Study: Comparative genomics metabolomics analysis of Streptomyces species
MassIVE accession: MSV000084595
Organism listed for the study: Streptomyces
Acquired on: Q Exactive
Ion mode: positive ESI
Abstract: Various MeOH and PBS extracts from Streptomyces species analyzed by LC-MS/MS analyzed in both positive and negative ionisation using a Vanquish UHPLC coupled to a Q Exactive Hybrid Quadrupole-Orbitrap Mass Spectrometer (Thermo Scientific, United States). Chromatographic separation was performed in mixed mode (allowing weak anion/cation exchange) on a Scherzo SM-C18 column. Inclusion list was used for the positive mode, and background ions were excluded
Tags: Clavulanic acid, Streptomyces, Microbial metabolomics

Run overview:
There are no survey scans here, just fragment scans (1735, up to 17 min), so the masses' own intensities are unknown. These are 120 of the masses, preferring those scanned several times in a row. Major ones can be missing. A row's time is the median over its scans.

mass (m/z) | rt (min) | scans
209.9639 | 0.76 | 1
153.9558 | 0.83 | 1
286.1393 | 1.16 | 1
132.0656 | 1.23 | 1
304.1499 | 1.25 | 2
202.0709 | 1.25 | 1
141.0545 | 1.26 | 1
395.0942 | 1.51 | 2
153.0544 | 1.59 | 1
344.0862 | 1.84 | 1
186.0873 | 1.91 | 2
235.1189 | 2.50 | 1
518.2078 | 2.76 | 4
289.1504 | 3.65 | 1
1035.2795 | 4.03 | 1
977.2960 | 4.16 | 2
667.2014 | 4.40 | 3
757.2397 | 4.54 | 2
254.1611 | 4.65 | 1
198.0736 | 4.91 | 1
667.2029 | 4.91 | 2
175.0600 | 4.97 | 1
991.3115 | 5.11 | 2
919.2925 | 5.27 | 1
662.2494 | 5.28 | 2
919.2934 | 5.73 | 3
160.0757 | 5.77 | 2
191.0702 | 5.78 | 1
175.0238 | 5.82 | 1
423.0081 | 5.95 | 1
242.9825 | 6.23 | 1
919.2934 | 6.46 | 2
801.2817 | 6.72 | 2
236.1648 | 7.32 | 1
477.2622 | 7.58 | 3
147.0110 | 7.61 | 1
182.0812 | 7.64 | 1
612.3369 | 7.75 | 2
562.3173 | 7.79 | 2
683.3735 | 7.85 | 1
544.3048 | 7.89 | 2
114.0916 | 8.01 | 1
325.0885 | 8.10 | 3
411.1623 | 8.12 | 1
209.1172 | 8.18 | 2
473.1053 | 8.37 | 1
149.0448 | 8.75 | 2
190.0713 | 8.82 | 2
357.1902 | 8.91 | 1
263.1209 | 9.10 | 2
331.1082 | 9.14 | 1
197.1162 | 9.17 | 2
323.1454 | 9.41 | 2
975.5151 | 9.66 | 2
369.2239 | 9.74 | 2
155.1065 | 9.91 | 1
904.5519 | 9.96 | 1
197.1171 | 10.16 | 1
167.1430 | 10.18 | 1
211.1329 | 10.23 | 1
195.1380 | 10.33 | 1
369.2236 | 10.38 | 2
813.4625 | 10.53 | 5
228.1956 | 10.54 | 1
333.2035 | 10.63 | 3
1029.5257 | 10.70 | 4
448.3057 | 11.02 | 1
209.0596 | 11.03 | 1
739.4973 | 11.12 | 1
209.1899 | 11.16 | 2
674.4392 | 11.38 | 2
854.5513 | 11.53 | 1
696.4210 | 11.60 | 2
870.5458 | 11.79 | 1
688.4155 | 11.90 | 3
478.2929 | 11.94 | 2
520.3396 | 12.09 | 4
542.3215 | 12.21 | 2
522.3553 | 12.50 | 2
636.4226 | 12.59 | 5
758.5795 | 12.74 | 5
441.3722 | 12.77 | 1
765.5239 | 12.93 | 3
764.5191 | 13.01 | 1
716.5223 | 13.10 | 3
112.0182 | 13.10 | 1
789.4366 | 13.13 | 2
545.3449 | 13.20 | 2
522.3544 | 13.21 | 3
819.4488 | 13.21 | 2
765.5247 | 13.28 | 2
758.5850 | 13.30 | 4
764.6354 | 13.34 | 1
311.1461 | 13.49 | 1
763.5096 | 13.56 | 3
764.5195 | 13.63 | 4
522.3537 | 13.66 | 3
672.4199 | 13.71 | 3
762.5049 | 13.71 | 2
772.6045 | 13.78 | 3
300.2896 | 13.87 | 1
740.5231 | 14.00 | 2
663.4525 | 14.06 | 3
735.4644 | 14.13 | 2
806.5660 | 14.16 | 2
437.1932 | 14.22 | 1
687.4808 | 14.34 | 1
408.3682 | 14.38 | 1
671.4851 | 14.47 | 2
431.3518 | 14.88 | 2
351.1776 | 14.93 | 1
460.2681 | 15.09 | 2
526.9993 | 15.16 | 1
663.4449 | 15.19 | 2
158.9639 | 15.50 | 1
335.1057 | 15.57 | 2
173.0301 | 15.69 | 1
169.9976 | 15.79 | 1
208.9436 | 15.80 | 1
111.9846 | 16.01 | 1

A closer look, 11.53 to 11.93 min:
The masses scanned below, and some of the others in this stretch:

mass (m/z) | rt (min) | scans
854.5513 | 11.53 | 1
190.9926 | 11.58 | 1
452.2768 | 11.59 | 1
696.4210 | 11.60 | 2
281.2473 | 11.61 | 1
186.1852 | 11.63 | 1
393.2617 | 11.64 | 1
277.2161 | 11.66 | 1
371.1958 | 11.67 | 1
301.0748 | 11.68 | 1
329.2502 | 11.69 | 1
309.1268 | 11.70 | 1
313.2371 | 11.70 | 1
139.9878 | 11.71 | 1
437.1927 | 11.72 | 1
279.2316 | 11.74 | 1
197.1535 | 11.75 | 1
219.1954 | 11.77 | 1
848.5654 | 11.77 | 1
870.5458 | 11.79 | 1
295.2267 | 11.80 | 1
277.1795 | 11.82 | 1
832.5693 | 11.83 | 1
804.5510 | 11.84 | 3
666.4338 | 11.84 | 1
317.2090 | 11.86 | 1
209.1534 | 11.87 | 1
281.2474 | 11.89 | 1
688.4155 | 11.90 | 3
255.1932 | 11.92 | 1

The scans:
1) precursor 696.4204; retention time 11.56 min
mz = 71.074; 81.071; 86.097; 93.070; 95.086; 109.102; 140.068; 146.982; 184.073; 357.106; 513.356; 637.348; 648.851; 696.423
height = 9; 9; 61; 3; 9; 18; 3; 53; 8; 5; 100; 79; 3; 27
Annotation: Ion formula probably C35H64NNaO9P+.

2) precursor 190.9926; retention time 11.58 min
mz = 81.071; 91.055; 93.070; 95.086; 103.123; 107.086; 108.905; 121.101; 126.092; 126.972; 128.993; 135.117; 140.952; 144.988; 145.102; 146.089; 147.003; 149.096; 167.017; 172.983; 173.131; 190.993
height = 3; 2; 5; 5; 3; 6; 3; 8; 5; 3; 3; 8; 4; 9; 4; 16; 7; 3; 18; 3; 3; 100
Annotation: Mass differences fit H2O to 172.983, CO2 to 147.003, CH2O2 to 144.988. No confident formula. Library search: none.

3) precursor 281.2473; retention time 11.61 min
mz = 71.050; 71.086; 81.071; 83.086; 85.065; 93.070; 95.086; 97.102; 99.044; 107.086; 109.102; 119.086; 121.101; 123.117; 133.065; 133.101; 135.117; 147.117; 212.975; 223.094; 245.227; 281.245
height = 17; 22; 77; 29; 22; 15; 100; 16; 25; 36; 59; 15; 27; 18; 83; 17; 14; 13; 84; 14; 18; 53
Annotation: Mass differences fit 2 H2O to 245.227. Small ions: 109.102 C8H13+, 107.086 C8H11+, 95.086 C7H11+, 83.086 C6H11+, 81.071 C6H9+. No confident formula. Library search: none.

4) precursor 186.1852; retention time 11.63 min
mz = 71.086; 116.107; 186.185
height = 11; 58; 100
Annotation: Likely formula C11H23NO ([M+H]+, ion C11H24NO+).
Ranked candidates for C11H23NO [M+H]+: CCC(C)CNC(=O)C(C)C(C)C (in silico) (12%) | N-[(2S)-2-methylbutyl]hexanamide, CCCCCC(=O)NCC(C)CC (8%) | 3-methyl-N-(2-methylbutyl)pentanamide, CCC(C)CNC(=O)CC(C)CC (8%) | N-pentylhexanamide, CCCCCNC(=O)CCCCC (7%) | something else (65%)

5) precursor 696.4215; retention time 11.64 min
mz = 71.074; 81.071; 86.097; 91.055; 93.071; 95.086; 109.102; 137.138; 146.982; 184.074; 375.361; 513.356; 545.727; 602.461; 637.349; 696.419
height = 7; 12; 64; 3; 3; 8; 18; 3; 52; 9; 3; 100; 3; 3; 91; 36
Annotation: Ion formula probably C35H64NNaO9P+.

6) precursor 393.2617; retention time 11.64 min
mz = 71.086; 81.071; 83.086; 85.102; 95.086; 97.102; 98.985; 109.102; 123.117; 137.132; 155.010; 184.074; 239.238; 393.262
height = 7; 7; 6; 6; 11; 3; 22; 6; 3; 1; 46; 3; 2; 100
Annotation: Ion formula probably C21H38NaO5+. A better scan would help confirm this.

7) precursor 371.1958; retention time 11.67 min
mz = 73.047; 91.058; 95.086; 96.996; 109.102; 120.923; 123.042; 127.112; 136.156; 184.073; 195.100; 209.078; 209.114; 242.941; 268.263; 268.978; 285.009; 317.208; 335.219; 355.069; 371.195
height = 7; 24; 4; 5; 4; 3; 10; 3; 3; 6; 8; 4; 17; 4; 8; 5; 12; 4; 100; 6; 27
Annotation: Reads as siloxane background ion.

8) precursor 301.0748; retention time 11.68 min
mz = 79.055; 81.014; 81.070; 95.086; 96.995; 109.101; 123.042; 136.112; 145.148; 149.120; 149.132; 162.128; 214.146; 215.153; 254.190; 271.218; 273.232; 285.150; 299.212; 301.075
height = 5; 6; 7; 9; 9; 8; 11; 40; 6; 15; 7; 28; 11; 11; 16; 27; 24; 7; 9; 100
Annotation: Small ions: 109.101 C8H13+, 95.086 C7H11+, 81.070 C6H9+, 79.055 C6H7+. No confident formula. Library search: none.

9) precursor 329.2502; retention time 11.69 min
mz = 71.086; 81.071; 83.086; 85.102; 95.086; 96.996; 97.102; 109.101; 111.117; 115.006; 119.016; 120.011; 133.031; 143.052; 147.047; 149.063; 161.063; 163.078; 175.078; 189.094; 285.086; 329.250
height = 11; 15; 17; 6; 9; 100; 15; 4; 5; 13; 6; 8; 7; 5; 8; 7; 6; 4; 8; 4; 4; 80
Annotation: Small ions: 97.102 C7H13+, 95.086 C7H11+, 83.086 C6H11+, 81.071 C6H9+, 71.086 C5H11+. No confident formula. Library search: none.

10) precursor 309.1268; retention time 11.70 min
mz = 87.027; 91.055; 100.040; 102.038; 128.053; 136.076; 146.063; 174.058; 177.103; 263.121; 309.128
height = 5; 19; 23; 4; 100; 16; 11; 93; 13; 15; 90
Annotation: [M+H]+ of C15H20N2O3S, probably benzylpenilloic acid, CC1(C)SC(CNC(=O)Cc2ccccc2)NC1C(=O)O. Class: Carboxylic acids and derivatives.
Ranked candidates for C15H20N2O3S [M+H]+: benzylpenilloic acid, CC1(C)SC(CNC(=O)Cc2ccccc2)NC1C(=O)O (78%) | something else (22%)

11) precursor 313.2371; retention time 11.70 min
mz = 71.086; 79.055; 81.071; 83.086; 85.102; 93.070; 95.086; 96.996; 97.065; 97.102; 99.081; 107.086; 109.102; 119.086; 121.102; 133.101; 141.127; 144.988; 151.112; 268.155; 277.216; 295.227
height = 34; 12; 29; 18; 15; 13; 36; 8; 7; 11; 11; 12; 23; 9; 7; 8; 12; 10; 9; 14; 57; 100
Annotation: Mass differences fit H2O to 295.227. Likely formula C18H32O4 ([M+H]+, ion C18H33O4+).

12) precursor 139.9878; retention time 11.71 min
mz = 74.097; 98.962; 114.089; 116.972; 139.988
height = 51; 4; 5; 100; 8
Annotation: Reads as inorganic or metal-containing ion.

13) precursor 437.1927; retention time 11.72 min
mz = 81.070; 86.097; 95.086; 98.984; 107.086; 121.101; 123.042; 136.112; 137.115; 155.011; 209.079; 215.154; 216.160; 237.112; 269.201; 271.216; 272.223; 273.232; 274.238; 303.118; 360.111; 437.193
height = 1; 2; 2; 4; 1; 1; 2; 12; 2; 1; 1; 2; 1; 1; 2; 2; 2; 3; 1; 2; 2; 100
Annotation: Small ions: 136.112 C9H14N+, 107.086 C8H11+, 95.086 C7H11+, 86.097 C5H12N+, 81.070 C6H9+. No confident formula. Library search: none.

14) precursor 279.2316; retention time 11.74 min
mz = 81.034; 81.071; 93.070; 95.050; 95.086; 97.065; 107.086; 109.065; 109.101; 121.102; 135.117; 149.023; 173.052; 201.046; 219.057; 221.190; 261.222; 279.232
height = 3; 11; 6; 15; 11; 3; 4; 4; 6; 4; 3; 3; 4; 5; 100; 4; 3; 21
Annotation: The ion is C18H31O2+.

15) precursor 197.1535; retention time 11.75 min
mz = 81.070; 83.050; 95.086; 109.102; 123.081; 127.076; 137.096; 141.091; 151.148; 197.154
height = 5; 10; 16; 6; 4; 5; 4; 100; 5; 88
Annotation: The ion is C12H21O2+.

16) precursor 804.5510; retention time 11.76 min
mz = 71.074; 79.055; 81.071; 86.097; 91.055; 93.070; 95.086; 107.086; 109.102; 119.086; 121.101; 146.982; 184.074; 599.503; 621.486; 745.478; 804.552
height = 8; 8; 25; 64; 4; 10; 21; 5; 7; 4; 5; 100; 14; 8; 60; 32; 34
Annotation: Tentatively the lipid PC 36:4 (C44H80NO8P, [M+Na]+).

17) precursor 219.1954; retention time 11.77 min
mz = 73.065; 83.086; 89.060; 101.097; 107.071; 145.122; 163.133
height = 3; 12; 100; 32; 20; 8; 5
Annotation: [M+H]+ of C12H26O3, probably 1-[2-(2-butoxyethoxy)ethoxy]butane, CCCCOCCOCCOCCCC. Class: Organooxygen compounds.
Ranked candidates for C12H26O3 [M+H]+: 1-[2-(2-butoxyethoxy)ethoxy]butane, CCCCOCCOCCOCCCC (72%) | something else (28%)

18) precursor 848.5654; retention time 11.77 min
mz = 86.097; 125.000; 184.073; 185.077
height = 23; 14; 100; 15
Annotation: Ion formula probably C44H83NO12P+. This ion alone may not settle the call.

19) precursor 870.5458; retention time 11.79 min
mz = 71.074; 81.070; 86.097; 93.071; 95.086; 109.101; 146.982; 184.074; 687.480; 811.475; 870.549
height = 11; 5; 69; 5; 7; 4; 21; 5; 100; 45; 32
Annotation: Mass differences fit C3H9N to 811.475. Ion formula probably C44H82NNaO12P+.

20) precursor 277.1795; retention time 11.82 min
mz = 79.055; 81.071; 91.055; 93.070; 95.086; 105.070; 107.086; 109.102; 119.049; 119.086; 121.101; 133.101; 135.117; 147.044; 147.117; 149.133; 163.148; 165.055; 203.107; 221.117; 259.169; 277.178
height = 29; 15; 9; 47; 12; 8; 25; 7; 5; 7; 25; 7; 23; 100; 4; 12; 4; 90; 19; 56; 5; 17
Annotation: The ion is C17H25O3+.

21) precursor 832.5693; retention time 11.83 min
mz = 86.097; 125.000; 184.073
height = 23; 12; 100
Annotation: Ion formula probably C44H83NO11P+. Class: Glycerophospholipids.

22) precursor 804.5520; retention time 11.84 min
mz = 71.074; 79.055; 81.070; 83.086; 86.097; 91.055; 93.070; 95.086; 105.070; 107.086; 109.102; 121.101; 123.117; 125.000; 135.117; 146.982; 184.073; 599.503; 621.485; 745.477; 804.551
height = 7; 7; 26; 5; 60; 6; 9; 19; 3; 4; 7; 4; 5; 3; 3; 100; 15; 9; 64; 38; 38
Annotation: Tentatively the lipid PC 36:4 (C44H80NO8P, [M+Na]+).

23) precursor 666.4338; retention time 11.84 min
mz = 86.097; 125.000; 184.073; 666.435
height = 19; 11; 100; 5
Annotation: Tentatively the lipid PC 25:1;O2 (C33H64NO10P, [M+H]+).

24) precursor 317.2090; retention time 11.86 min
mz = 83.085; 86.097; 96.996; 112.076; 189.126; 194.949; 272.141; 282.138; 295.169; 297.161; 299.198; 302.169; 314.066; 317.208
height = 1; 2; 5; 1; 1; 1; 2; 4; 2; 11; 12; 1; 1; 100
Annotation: Small ions: 112.076 C6H10NO+, 86.097 C5H12N+, 83.085 C6H11+. No confident formula. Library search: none.

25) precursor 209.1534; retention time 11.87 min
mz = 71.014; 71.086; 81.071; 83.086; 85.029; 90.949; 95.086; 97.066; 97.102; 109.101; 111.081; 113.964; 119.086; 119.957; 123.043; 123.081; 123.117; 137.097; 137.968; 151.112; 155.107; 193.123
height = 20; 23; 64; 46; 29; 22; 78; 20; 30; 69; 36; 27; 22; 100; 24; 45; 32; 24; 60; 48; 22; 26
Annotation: The ion is C13H21O2+.
Ranked candidates for C13H20O2 [M+H]+: CC(=O)C=CC12OC1(C)CCCC2(C)C (15%) | something else (85%)

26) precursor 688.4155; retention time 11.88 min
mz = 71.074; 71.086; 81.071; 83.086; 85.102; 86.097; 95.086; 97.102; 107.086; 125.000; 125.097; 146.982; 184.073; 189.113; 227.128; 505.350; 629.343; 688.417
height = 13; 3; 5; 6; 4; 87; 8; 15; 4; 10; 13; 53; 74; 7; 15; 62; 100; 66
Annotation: Elutes with scan 23, and the two masses fit one molecule, C33H64NO10P, as [M+H]+ there and [M+Na]+ here. Probably PC 25:1;O2, C33H64NO10P, as [M+Na]+.

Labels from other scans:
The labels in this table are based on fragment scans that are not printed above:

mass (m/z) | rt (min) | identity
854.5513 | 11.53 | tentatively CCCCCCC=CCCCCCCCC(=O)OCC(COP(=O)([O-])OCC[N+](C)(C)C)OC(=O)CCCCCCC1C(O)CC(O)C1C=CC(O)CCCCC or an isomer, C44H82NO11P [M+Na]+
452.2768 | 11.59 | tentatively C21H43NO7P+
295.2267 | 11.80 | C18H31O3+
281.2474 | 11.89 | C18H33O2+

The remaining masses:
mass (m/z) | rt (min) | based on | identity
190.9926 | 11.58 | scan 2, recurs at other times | unknown (perhaps background, or a peak's tail)
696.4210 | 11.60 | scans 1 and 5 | tentatively C35H64NNaO9P+
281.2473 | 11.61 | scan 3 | unknown
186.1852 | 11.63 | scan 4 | probably C11H23NO [M+H]+
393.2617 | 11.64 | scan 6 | tentatively C21H38NaO5+
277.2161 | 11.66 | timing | probably [M+H-2H2O]+ of the molecule that gives 313.2371 (C18H32O4)
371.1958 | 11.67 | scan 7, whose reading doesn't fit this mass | unknown
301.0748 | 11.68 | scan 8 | unknown
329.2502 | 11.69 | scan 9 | unknown
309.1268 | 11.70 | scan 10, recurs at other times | likely benzylpenilloic acid, C15H20N2O3S [M+H]+ (perhaps background, or a peak's tail)
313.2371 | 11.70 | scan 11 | probably C18H32O4 [M+H]+
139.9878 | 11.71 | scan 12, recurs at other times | probably an inorganic or metal-containing ion (perhaps background, or a peak's tail)
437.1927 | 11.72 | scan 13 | unknown
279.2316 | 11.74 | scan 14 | probably C18H31O2+
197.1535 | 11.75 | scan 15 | C12H21O2+
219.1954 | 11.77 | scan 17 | likely 1-[2-(2-butoxyethoxy)ethoxy]butane, C12H26O3 [M+H]+, usually a lab contaminant
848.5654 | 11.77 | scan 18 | tentatively C44H83NO12P+
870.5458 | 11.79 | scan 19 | tentatively C44H82NNaO12P+
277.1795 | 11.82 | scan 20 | C17H25O3+
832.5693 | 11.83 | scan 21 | tentatively C44H83NO11P+
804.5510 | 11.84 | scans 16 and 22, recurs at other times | tentatively PC 36:4, C44H80NO8P [M+Na]+ (perhaps background, or a peak's tail)
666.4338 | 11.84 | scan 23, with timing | probably [M+H]+ of the molecule that gives 688.4155 (likely PC 25:1;O2)
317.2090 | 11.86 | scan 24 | unknown
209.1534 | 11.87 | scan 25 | C13H21O2+
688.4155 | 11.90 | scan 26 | likely PC 25:1;O2, C33H64NO10P [M+Na]+
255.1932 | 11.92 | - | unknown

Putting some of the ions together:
- At 11.70 min, 2 masses probably come from one molecule, C18H32O4: 313.2371 [M+H]+ and 277.2161 [M+H-2H2O]+.
- At 11.90 min, 2 masses probably come from one molecule, likely PC 25:1;O2 (C33H64NO10P): 688.4155 [M+Na]+ and 666.4338 [M+H]+.